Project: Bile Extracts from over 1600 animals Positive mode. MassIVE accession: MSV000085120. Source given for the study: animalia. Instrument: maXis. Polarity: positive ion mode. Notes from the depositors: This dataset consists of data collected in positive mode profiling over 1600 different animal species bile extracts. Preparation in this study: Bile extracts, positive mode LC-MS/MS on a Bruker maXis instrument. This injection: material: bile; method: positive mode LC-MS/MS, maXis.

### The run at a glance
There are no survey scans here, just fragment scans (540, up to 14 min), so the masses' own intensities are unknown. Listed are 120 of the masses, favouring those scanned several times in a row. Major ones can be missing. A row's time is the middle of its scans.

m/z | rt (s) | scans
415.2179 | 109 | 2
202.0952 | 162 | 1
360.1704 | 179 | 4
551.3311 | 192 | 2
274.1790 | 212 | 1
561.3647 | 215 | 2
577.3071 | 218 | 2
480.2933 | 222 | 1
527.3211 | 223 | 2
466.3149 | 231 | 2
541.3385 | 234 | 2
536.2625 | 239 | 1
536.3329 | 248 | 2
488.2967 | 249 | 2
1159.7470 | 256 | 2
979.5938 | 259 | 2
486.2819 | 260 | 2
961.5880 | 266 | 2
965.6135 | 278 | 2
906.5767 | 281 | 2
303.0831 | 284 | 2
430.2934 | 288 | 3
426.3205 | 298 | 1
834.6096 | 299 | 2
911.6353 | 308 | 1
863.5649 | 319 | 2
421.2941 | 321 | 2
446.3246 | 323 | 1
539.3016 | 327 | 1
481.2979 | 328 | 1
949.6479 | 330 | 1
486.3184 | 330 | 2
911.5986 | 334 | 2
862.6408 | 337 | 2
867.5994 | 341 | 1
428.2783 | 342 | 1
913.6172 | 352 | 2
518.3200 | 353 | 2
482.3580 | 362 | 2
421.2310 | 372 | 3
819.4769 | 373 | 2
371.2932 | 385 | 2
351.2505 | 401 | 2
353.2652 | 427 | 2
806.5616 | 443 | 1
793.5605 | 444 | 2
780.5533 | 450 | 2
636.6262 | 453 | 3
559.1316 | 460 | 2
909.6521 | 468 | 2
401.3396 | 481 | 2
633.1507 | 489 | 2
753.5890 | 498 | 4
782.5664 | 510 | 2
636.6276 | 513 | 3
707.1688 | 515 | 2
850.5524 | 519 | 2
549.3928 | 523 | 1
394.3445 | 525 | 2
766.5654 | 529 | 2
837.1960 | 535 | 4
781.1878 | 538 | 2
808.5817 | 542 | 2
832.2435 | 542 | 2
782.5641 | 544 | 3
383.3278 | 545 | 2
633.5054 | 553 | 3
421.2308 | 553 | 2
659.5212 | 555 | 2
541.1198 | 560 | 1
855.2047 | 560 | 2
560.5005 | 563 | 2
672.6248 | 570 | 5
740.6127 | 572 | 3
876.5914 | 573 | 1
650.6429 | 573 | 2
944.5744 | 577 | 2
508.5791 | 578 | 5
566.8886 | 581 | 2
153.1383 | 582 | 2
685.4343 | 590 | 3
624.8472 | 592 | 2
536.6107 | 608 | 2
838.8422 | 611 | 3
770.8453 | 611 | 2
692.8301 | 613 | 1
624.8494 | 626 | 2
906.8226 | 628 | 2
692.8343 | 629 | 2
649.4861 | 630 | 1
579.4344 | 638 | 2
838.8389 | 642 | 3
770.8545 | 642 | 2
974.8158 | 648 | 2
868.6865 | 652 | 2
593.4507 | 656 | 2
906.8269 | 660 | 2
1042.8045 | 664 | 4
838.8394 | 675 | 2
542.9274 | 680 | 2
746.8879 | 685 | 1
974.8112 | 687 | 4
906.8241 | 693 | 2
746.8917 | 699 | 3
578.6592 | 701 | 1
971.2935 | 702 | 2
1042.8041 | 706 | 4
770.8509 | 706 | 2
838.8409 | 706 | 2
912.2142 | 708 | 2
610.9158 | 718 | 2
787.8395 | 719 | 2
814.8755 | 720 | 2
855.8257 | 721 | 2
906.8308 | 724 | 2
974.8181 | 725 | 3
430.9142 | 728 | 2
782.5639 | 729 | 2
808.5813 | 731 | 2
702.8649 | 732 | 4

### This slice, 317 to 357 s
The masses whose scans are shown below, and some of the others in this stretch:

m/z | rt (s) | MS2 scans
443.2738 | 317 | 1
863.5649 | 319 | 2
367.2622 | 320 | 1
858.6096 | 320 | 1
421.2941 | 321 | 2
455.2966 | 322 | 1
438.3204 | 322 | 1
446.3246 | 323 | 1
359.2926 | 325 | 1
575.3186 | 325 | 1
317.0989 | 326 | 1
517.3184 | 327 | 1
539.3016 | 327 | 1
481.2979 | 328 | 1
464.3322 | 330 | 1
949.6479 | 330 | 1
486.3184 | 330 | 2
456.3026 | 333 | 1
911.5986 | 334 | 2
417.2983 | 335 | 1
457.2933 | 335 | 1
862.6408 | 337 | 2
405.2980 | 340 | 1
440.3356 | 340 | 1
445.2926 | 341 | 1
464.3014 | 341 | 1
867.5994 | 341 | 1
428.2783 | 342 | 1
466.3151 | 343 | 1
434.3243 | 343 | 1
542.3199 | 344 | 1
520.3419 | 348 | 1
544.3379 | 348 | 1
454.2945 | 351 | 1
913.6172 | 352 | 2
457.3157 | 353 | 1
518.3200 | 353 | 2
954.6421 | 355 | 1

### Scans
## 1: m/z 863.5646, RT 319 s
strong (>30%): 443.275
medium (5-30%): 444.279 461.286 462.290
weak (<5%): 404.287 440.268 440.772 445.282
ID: Ion formula C50H80NaO10+; adduct and structure open. Likely class: Steroids and steroid derivatives.

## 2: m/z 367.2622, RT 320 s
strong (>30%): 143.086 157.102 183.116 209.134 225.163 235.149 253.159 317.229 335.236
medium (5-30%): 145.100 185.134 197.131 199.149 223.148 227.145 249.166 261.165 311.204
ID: Ion formula probably C25H35O2+. This scan alone may not settle the call.
Peaks: m/z 335.236 C24H31O+ (CH4O lost) | m/z 317.229 C24H29+ | m/z 311.204 C21H27O2+ (C4H8 lost) | m/z 253.159 C18H21O+ (C7H14O lost) | m/z 249.166 C19H21+ (C6H14O2 lost) | m/z 235.149 C18H19+ (C7H16O2 lost) | m/z 227.145 C16H19O+ (C9H16O lost) | m/z 225.163 C17H21+ (C8H14O2 lost) | m/z 223.148 C17H19+ (C8H16O2 lost) | m/z 209.134 C16H17+ (C9H18O2 lost) | m/z 199.149 C15H19+ (C10H16O2 lost) | m/z 197.131 C15H17+ (C10H18O2 lost) | m/z 185.134 C14H17+ (C11H18O2 lost) | m/z 183.116 C14H15+ (C11H20O2 lost) | m/z 157.102 C12H13+ | m/z 145.100 C11H13+ | m/z 143.086 C11H11+

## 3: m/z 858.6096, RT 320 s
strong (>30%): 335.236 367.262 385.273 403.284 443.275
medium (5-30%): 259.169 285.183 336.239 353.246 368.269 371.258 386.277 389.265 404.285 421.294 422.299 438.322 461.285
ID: Likely COC(=O)CCC(C)C1CCC2C3C(O)CC4CC(O)CCC4(C)C3CC(=O)C12C or a close isomer (C25H40O5, [2M+NH4]+). Another ion of the same compound would help confirm this.
Peaks: m/z 461.285 C34H37O+ | m/z 443.275 C34H35+ | m/z 438.322 C25H44NO5+ | m/z 403.284 C25H39O4+ | m/z 389.265 C24H37O4+ | m/z 385.273 C25H37O3+ | m/z 371.258 C24H35O3+ | m/z 368.269 C17H38NO7+ | m/z 367.262 C25H35O2+ | m/z 353.246 C24H33O2+ | m/z 335.236 C24H31O+ | m/z 285.183 C19H25O2+ | m/z 259.169 C17H23O2+

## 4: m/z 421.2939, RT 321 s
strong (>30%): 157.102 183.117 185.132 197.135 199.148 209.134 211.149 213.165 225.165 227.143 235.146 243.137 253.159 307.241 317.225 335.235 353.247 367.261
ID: Elutes with scan 3, and the two masses fit one molecule, C25H40O5, as [2M+NH4]+ there and [M+H]+ here. So this ion is probably C25H41O5+.
Peaks: m/z 367.261 C25H35O2+ (3 H2O lost) | m/z 353.247 C24H33O2+ | m/z 335.235 C24H31O+ | m/z 317.225 C24H29+ | m/z 307.241 C23H31+ | m/z 227.143 C16H19O+ | m/z 225.165 C17H21+ | m/z 213.165 C16H21+ | m/z 211.149 C16H19+ | m/z 209.134 C16H17+ | m/z 199.148 C15H19+ | m/z 185.132 C14H17+ | m/z 183.117 C14H15+ | m/z 157.102 C12H13+

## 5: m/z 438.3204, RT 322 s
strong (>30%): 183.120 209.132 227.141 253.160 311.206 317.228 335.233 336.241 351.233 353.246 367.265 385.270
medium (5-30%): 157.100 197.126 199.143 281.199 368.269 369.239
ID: Elutes with scan 3, and the two masses fit one molecule, C25H40O5, as [2M+NH4]+ there and [M+NH4]+ here. So this ion is probably C25H44NO5+.

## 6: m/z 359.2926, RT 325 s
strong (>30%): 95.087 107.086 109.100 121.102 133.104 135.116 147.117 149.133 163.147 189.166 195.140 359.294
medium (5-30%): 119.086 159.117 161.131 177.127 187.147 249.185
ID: [M+H-H2O]+ of C24H40O3; a weak lead is Lithocholic acid, CC(CCC(=O)O)C1CCC2C3CCC4CC(O)CCC4(C)C3CCC12C or something close to it. Likely class: Steroids and steroid derivatives.
Peaks: m/z 359.294 C24H39O2+ precursor | m/z 249.185 C16H25O2+ (C8H14 lost) | m/z 195.140 C12H19O2+ (C12H20 lost) | m/z 187.147 C14H19+ (C10H20O2 lost) | m/z 177.127 C12H17O+ (C12H22O lost) | m/z 163.147 C12H19+ (C12H20O2 lost) | m/z 159.117 C12H15+ | m/z 149.133 C11H17+ | m/z 147.117 C11H15+ | m/z 135.116 C10H15+ | m/z 121.102 C9H13+ | m/z 119.086 C9H11+ | m/z 109.100 C8H13+ | m/z 107.086 C8H11+ | m/z 95.087 C7H11+
Possible structures for C24H40O3 [M+H-H2O]+ (probability): 24% Lithocholic acid, CC(CCC(=O)O)C1CCC2C3CCC4CC(O)CCC4(C)C3CCC12C | 4% CC(CCC(=O)O)C1CCC2C3CCC4CCCC(O)C4(C)C3CCC12C | 3% CC(CCC1CCC2C3CCC4CC(O)CCC4(C)C3CCC12C)C(=O)O | 69% other

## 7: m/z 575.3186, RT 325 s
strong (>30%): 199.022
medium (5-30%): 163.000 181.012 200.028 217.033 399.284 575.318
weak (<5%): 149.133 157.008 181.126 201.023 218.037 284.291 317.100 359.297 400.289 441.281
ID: Likely lithocholoyl-3-O-(beta-glucuronate), CC(CCC(=O)O)C1CCC2C3CCC4CC(OC5OC(C(=O)O)C(O)C(O)C5O)CCC4(C)C3CCC12C or a close isomer (C30H48O9, [M+Na]+). Likely class: Steroids and steroid derivatives.
Peaks: m/z 575.318 C30H48NaO9+ precursor | m/z 399.284 C24H40NaO3+ (C6H8O6 lost) | m/z 163.000 C6H4NaO4+
Possible structures for C30H48O9 [M+Na]+ (probability): 21% lithocholoyl-3-O-(beta-glucuronate), CC(CCC(=O)O)C1CCC2C3CCC4CC(OC5OC(C(=O)O)C(O)C(O)C5O)CCC4(C)C3CCC12C | 79% other

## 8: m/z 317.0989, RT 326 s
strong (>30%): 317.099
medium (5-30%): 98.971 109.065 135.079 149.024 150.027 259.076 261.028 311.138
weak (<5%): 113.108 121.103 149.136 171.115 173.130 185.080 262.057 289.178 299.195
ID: Ion formula C15H18NaO6+; adduct and structure open. Another ion of the same compound would help confirm this.

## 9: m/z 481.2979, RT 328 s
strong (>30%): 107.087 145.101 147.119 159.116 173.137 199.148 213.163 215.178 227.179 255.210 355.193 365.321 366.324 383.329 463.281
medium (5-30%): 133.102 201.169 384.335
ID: Ion C27H45O5S+, likely [M+H-2H2O]+ of C27H48O7S; structure open. Likely class: Steroids and steroid derivatives.
Peaks: m/z 383.329 C27H43O+ (H2O4S lost) | m/z 365.321 C24H45S+ (C3O5 lost) | m/z 355.193 C19H31O4S+ (C8H14O lost) | m/z 255.210 C19H27+ | m/z 227.179 C17H23+ | m/z 215.178 C16H23+ | m/z 213.163 C16H21+ | m/z 201.169 C12H25S+ | m/z 199.148 C15H19+ | m/z 173.137 C10H21S+ | m/z 159.116 C12H15+ | m/z 147.119 C8H19S+ | m/z 145.101 C11H13+ | m/z 133.102 C10H13+ | m/z 107.087 C8H11+
Possible structures for C27H48O7S [M+H-2H2O]+ (probability): 10% CC(CCCC(C)C1CCC2C3C(O)CC4CC(O)CCC4(C)C3CC(O)C12C)COS(=O)(=O)O (in silico) | 90% other

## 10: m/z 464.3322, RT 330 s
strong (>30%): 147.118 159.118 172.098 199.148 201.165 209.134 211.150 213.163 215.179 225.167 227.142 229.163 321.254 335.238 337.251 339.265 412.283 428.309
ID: Ion formula C27H46NO5+; adduct and structure open. Likely class: Steroids and steroid derivatives.
Peaks: m/z 412.283 C26H38NO3+ | m/z 337.251 C24H33O+ | m/z 335.238 C24H31O+ | m/z 227.142 C16H19O+ | m/z 215.179 C16H23+ | m/z 213.163 C16H21+ | m/z 211.150 C16H19+ | m/z 209.134 C16H17+ | m/z 201.165 C15H21+ | m/z 199.148 C15H19+ | m/z 172.098 C8H14NO3+ | m/z 159.118 C12H15+ | m/z 147.118 C11H15+

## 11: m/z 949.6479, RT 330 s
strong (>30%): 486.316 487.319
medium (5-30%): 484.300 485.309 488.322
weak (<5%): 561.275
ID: Ion formula C54H90N2NaO10+; adduct and structure open. Likely class: Steroids and steroid derivatives.

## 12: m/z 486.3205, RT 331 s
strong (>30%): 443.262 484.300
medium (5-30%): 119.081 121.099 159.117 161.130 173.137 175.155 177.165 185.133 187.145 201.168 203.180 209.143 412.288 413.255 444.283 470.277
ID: Ion formula probably C27H45NNaO5+. Likely class: Steroids and steroid derivatives. Another ion of the same compound would help confirm this.
Peaks: m/z 412.288 C26H38NO3+ | m/z 203.180 C15H23+ | m/z 185.133 C14H17+ | m/z 177.165 C13H21+ | m/z 159.117 C12H15+

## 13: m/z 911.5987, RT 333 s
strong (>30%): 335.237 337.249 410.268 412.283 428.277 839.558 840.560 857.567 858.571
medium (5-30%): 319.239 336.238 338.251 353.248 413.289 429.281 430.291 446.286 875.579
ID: Neutral losses: 2 H2O to 875.579, 3 H2O to 857.567. Formula: undetermined. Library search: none.

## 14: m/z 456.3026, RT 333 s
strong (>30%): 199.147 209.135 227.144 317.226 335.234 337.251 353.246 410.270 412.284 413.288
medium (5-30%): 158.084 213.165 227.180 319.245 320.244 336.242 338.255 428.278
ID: Ion formula probably C21H47NO7P+. This scan alone may not settle the call.
Peaks: m/z 428.278 C19H43NO7P+ (C2H4 lost) | m/z 412.284 C19H43NO6P+ (C2H4O lost) | m/z 410.270 C19H41NO6P+ (C2H6O lost) | m/z 353.246 C17H38O5P+ (C4H9NO2 lost) | m/z 337.251 C17H38O4P+ (C4H9NO3 lost) | m/z 335.234 C17H36O4P+ (C4H11NO3 lost) | m/z 227.180 C17H23+ | m/z 227.144 C16H19O+ | m/z 213.165 C16H21+ | m/z 209.135 C16H17+ | m/z 199.147 C15H19+
Possible structures for C21H46NO7P [M+H]+ (probability): 11% CCCCCCCCCCCCCC(COCC(O)COP(=O)(O)OCCN)OC | 89% other

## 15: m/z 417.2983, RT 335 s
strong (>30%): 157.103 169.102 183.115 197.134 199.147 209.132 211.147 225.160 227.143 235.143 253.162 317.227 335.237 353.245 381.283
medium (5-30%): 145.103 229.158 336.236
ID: Ion formula C26H41O4+; adduct and structure open. Likely class: Steroids and steroid derivatives.
Peaks: m/z 381.283 C26H37O2+ (2 H2O lost) | m/z 353.245 C24H33O2+ | m/z 335.237 C24H31O+ | m/z 317.227 C24H29+ | m/z 229.158 C16H21O+ (C10H20O3 lost) | m/z 227.143 C16H19O+ (C10H22O3 lost) | m/z 211.147 C16H19+ | m/z 209.132 C16H17+ | m/z 199.147 C15H19+ | m/z 197.134 C15H17+ | m/z 169.102 C13H13+ | m/z 157.103 C12H13+ | m/z 145.103 C11H13+

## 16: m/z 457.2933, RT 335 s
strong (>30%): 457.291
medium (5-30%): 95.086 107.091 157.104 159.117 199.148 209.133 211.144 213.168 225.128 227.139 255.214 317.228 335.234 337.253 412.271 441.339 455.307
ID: Ion formula probably C28H41O5+.

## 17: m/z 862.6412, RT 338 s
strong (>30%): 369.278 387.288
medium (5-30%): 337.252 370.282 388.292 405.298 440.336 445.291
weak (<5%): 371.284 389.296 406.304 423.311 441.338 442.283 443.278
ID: Ion formula probably C50H88NO10+. Another ion of the same compound would help confirm this.
Peaks: m/z 423.311 C25H43O5+ | m/z 405.298 C25H41O4+ | m/z 387.288 C25H39O3+ | m/z 369.278 C25H37O2+ | m/z 337.252 C24H33O+

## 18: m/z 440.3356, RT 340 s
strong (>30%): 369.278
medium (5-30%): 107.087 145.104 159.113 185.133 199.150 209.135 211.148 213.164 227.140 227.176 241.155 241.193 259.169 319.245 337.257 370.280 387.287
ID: Likely Cholic Acid, Methyl Ester, COC(=O)CCC(C)C1CCC2C3C(O)CC4CC(O)CCC4(C)C3CC(O)C12C or a close isomer (C25H42O5, [M+NH4]+). Likely class: Steroids and steroid derivatives.
Peaks: m/z 387.287 C25H39O3+ (2 H2O + NH3 lost) | m/z 369.278 C25H37O2+ | m/z 337.257 C24H33O+ | m/z 241.193 C18H25+ | m/z 213.164 C16H21+ | m/z 211.148 C16H19+ | m/z 199.150 C15H19+ | m/z 185.133 C14H17+ | m/z 107.087 C8H11+
Possible structures for C25H42O5 [M+NH4]+ (probability): 27% Cholic Acid, Methyl Ester, COC(=O)CCC(C)C1CCC2C3C(O)CC4CC(O)CCC4(C)C3CC(O)C12C | 6% CC(CC(C)C1CCC2C3C(O)CC4CC(O)CCC4(C)C3CC(O)C12C)C(=O)O | 3% COC(=O)CCC(C)C1CC(O)C2C3C(O)CC4CC(O)CCC4(C)C3CCC12C | 64% other

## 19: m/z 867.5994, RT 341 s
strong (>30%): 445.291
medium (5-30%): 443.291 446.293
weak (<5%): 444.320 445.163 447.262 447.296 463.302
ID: Comes out with scan 18, and together they fit one molecule, C25H42O5, as [M+NH4]+ there and [2M+Na]+ here. The ion is then C50H84NaO10+.

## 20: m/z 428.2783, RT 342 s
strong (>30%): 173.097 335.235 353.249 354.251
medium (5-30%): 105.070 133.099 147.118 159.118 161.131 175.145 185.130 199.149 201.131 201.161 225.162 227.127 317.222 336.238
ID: Ion formula probably C26H38NO4+.
Peaks: m/z 353.249 C24H33O2+ (C2H5NO2 lost) | m/z 335.235 C24H31O+ (C2H7NO3 lost) | m/z 227.127 C12H19O4+ | m/z 225.162 C17H21+ | m/z 199.149 C15H19+ | m/z 173.097 C12H13O+ | m/z 159.118 C12H15+ | m/z 147.118 C11H15+ | m/z 105.070 C8H9+

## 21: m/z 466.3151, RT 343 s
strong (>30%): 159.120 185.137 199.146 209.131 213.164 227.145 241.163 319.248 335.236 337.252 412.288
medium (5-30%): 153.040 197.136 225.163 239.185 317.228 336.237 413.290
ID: Likely glycocholic acid, CC(CCC(=O)NCC(=O)O)C1CCC2C3C(O)CC4CC(O)CCC4(C)C3CC(O)C12C (C26H43NO6, [M+H]+). Likely class: Steroids and steroid derivatives.
Peaks: m/z 412.288 C26H38NO3+ (3 H2O lost) | m/z 337.252 C24H33O+ | m/z 335.236 C24H31O+ | m/z 319.248 C17H35O5+ (C9H9NO lost) | m/z 317.228 C24H29+ | m/z 227.145 C16H19O+ | m/z 225.163 C17H21+ | m/z 213.164 C16H21+ | m/z 209.131 C16H17+ | m/z 153.040 C4H9O6+
Possible structures for C26H43NO6 [M+H]+ (probability): 81% glycocholic acid, CC(CCC(=O)NCC(=O)O)C1CCC2C3C(O)CC4CC(O)CCC4(C)C3CC(O)C12C | 19% other

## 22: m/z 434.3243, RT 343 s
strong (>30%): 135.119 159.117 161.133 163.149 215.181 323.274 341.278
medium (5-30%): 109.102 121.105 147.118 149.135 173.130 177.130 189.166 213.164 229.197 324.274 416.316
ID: Tentatively Glycolithocholic acid, CC(CCC(=O)NCC(=O)O)C1CCC2C3CCC4CC(O)CCC4(C)C3CCC12C (C26H43NO4, [M+H]+). Likely class: Steroids and steroid derivatives.
Peaks: m/z 416.316 C26H42NO3+ (H2O lost) | m/z 323.274 C24H35+ | m/z 229.197 C17H25+ | m/z 215.181 C16H23+ | m/z 213.164 C16H21+ | m/z 189.166 C14H21+ | m/z 163.149 C12H19+ | m/z 161.133 C12H17+ | m/z 159.117 C12H15+ | m/z 147.118 C11H15+ | m/z 109.102 C8H13+
Possible structures for C26H43NO4 [M+H]+ (probability): 63% Glycolithocholic acid, CC(CCC(=O)NCC(=O)O)C1CCC2C3CCC4CC(O)CCC4(C)C3CCC12C | 5% CC(CCC(=O)O)C1CCC2C3CCC4CC(OC(=O)CN)CCC4(C)C3CCC12C | 32% other

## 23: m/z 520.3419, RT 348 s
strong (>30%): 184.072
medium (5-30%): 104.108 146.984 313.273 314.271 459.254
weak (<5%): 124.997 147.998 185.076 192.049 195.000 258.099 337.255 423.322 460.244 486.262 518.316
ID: A weak lead: LPC 18:2, C26H50NO7P, [M+H]+.
Peaks: m/z 314.271 C18H36NO3+ | m/z 313.273 C19H37O3+ | m/z 184.072 C5H15NO4P+ | m/z 146.984 C4H4O4P+ | m/z 104.108 C5H14NO+

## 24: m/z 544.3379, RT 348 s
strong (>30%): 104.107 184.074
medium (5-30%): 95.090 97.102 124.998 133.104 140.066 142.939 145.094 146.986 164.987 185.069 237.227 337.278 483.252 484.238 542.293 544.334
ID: A weak lead: LPC 20:4, C28H50NO7P, [M+H]+.
Peaks: m/z 184.074 C5H15NO4P+ | m/z 146.986 C4H4O4P+ | m/z 104.107 C5H14NO+ | m/z 97.102 C7H13+

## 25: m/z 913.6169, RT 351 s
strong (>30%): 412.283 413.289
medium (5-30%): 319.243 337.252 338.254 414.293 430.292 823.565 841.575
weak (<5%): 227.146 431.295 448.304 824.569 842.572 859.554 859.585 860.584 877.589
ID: Tentatively CC(CCC(=O)NCC(=O)OC1CCC2(C)C(C1)CC(O)C1C2CC(O)C2(C)C(C(C)CCC(=O)NCC(=O)O)CCC12)C1CCC2C3C(O)CC4CC(O)CCC4(C)C3CC(O)C12C (C52H84N2O11, [M+H]+).
Peaks: m/z 877.589 C52H81N2O9+ (2 H2O lost) | m/z 841.575 C52H77N2O7+ | m/z 412.283 C26H38NO3+ | m/z 319.243 C24H31+
Possible structures for C52H84N2O11 [M+H]+ (probability): 61% CC(CCC(=O)NCC(=O)OC1CCC2(C)C(C1)CC(O)C1C2CC(O)C2(C)C(C(C)CCC(=O)NCC(=O)O)CCC12)C1CCC2C3C(O)CC4CC(O)CCC4(C)C3CC(O)C12C | 39% other

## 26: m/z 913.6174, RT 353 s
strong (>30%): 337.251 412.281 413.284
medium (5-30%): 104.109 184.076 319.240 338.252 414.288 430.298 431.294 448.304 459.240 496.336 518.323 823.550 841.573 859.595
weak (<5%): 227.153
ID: Tentatively CC(CCC(=O)NCC(=O)OC1CCC2(C)C(C1)CC(O)C1C2CC(O)C2(C)C(C(C)CCC(=O)NCC(=O)O)CCC12)C1CCC2C3C(O)CC4CC(O)CCC4(C)C3CC(O)C12C (C52H84N2O11, [M+H]+).
Peaks: m/z 859.595 C50H83O11+ (C2H2N2 lost) | m/z 841.573 C52H77N2O7+ | m/z 823.550 C48H75N2O9+ (C4H10O2 lost) | m/z 518.323 C33H44NO4+ | m/z 430.298 C26H40NO4+ | m/z 227.153 C15H19N2+ | m/z 184.076 C12H10NO+ | m/z 104.109 C5H14NO+
Possible structures for C52H84N2O11 [M+H]+ (probability): 60% CC(CCC(=O)NCC(=O)OC1CCC2(C)C(C1)CC(O)C1C2CC(O)C2(C)C(C(C)CCC(=O)NCC(=O)O)CCC12)C1CCC2C3C(O)CC4CC(O)CCC4(C)C3CC(O)C12C | 40% other

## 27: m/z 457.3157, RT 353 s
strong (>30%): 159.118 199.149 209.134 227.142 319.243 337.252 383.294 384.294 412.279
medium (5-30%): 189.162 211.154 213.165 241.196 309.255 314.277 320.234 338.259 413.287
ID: By mass alone: 159.118 C12H15+. Formula: undetermined. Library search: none.

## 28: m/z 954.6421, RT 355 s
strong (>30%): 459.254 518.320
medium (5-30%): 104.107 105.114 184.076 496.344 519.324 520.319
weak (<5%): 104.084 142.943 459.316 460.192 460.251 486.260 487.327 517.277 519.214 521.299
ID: Ion formula probably C54H88N3O11+. Another ion of the same compound would help confirm this.
Peaks: m/z 184.076 C12H10NO+ | m/z 104.107 C5H14NO+

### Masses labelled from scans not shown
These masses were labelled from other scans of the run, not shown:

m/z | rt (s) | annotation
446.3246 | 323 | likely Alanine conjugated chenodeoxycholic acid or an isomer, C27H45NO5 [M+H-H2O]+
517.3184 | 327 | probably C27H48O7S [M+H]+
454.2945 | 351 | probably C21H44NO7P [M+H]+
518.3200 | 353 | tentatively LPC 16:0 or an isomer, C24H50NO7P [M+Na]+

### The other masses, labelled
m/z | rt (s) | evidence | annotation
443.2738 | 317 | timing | probably [M+Na]+ of the molecule that gives 858.6096 (C25H40O5)
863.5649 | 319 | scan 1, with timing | probably [2M+Na]+ of the molecule that gives 858.6096 (C25H40O5)
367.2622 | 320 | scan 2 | tentatively C25H35O2+
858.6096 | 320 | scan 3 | likely COC(=O)CCC(C)C1CCC2C3C(O)CC4CC(O)CCC4(C)C3CC(=O)C12C or an isomer, C25H40O5 [2M+NH4]+
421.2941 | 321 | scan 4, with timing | probably [M+H]+ of the molecule that gives 858.6096 (C25H40O5)
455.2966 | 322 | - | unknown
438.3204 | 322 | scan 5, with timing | probably [M+NH4]+ of the molecule that gives 858.6096 (C25H40O5)
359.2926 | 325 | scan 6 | tentatively Lithocholic acid or an isomer, C24H40O3 [M+H-H2O]+
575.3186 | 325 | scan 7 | likely lithocholoyl-3-O-(beta-glucuronate) or an isomer, C30H48O9 [M+Na]+
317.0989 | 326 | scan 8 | probably C15H18NaO6+
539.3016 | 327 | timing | probably [M+Na]+ of the molecule that gives 517.3184 (C27H48O7S)
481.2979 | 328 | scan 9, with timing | probably [M+H-2H2O]+ of the molecule that gives 517.3184 (C27H48O7S)
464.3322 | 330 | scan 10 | C27H46NO5+
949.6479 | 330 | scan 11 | C54H90N2NaO10+
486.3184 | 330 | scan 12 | tentatively C27H45NNaO5+
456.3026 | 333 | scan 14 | tentatively C21H47NO7P+
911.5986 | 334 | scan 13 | unknown
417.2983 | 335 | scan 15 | C26H41O4+
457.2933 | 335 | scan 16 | tentatively C28H41O5+
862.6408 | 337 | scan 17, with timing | probably [2M+NH4]+ of the molecule that gives 440.3356 (likely Cholic Acid, Methyl Ester or an isomer)
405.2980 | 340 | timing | probably [M+H-H2O]+ of the molecule that gives 440.3356 (likely Cholic Acid, Methyl Ester or an isomer)
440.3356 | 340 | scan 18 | likely Cholic Acid, Methyl Ester or an isomer, C25H42O5 [M+NH4]+
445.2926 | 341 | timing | probably [M+Na]+ of the molecule that gives 440.3356 (likely Cholic Acid, Methyl Ester or an isomer)
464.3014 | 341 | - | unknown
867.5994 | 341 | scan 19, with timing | probably [2M+Na]+ of the molecule that gives 440.3356 (likely Cholic Acid, Methyl Ester or an isomer)
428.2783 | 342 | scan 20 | tentatively C26H38NO4+
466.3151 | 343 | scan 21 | likely glycocholic acid, C26H43NO6 [M+H]+
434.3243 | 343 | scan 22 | tentatively Glycolithocholic acid, C26H43NO4 [M+H]+
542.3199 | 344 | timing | probably [M+Na]+ of the molecule that gives 520.3419 (tentatively LPC 18:2)
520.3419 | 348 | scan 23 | tentatively LPC 18:2, C26H50NO7P [M+H]+
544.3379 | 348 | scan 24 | tentatively LPC 20:4, C28H50NO7P [M+H]+
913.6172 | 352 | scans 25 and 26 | tentatively CC(CCC(=O)NCC(=O)OC1CCC2(C)C(C1)CC(O)C1C2CC(O)C2(C)C(C(C)CCC(=O)NCC(=O)O)CCC12)C1CCC2C3C(O)CC4CC(O)CCC4(C)C3CC(O)C12C, C52H84N2O11 [M+H]+
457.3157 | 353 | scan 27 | unknown
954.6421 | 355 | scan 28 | tentatively C54H88N3O11+

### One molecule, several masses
- At 320 s, 5 masses probably come from one molecule, likely COC(=O)CCC(C)C1CCC2C3C(O)CC4CC(O)CCC4(C)C3CC(=O)C12C or an isomer (C25H40O5): 858.6096 [2M+NH4]+, 421.2941 [M+H]+, 443.2738 [M+Na]+, 438.3204 [M+NH4]+ and 863.5649 [2M+Na]+.
- At 327 s, 3 masses probably come from one molecule, C27H48O7S: 517.3184 [M+H]+, 539.3016 [M+Na]+ and 481.2979 [M+H-2H2O]+.
- At 340 s, 5 masses probably come from one molecule, likely Cholic Acid, Methyl Ester or an isomer (C25H42O5): 440.3356 [M+NH4]+, 445.2926 [M+Na]+, 405.2980 [M+H-H2O]+, 867.5994 [2M+Na]+ and 862.6408 [2M+NH4]+.
- At 348 s, 2 masses probably come from one molecule, tentatively LPC 18:2 (C26H50NO7P): 520.3419 [M+H]+ and 542.3199 [M+Na]+.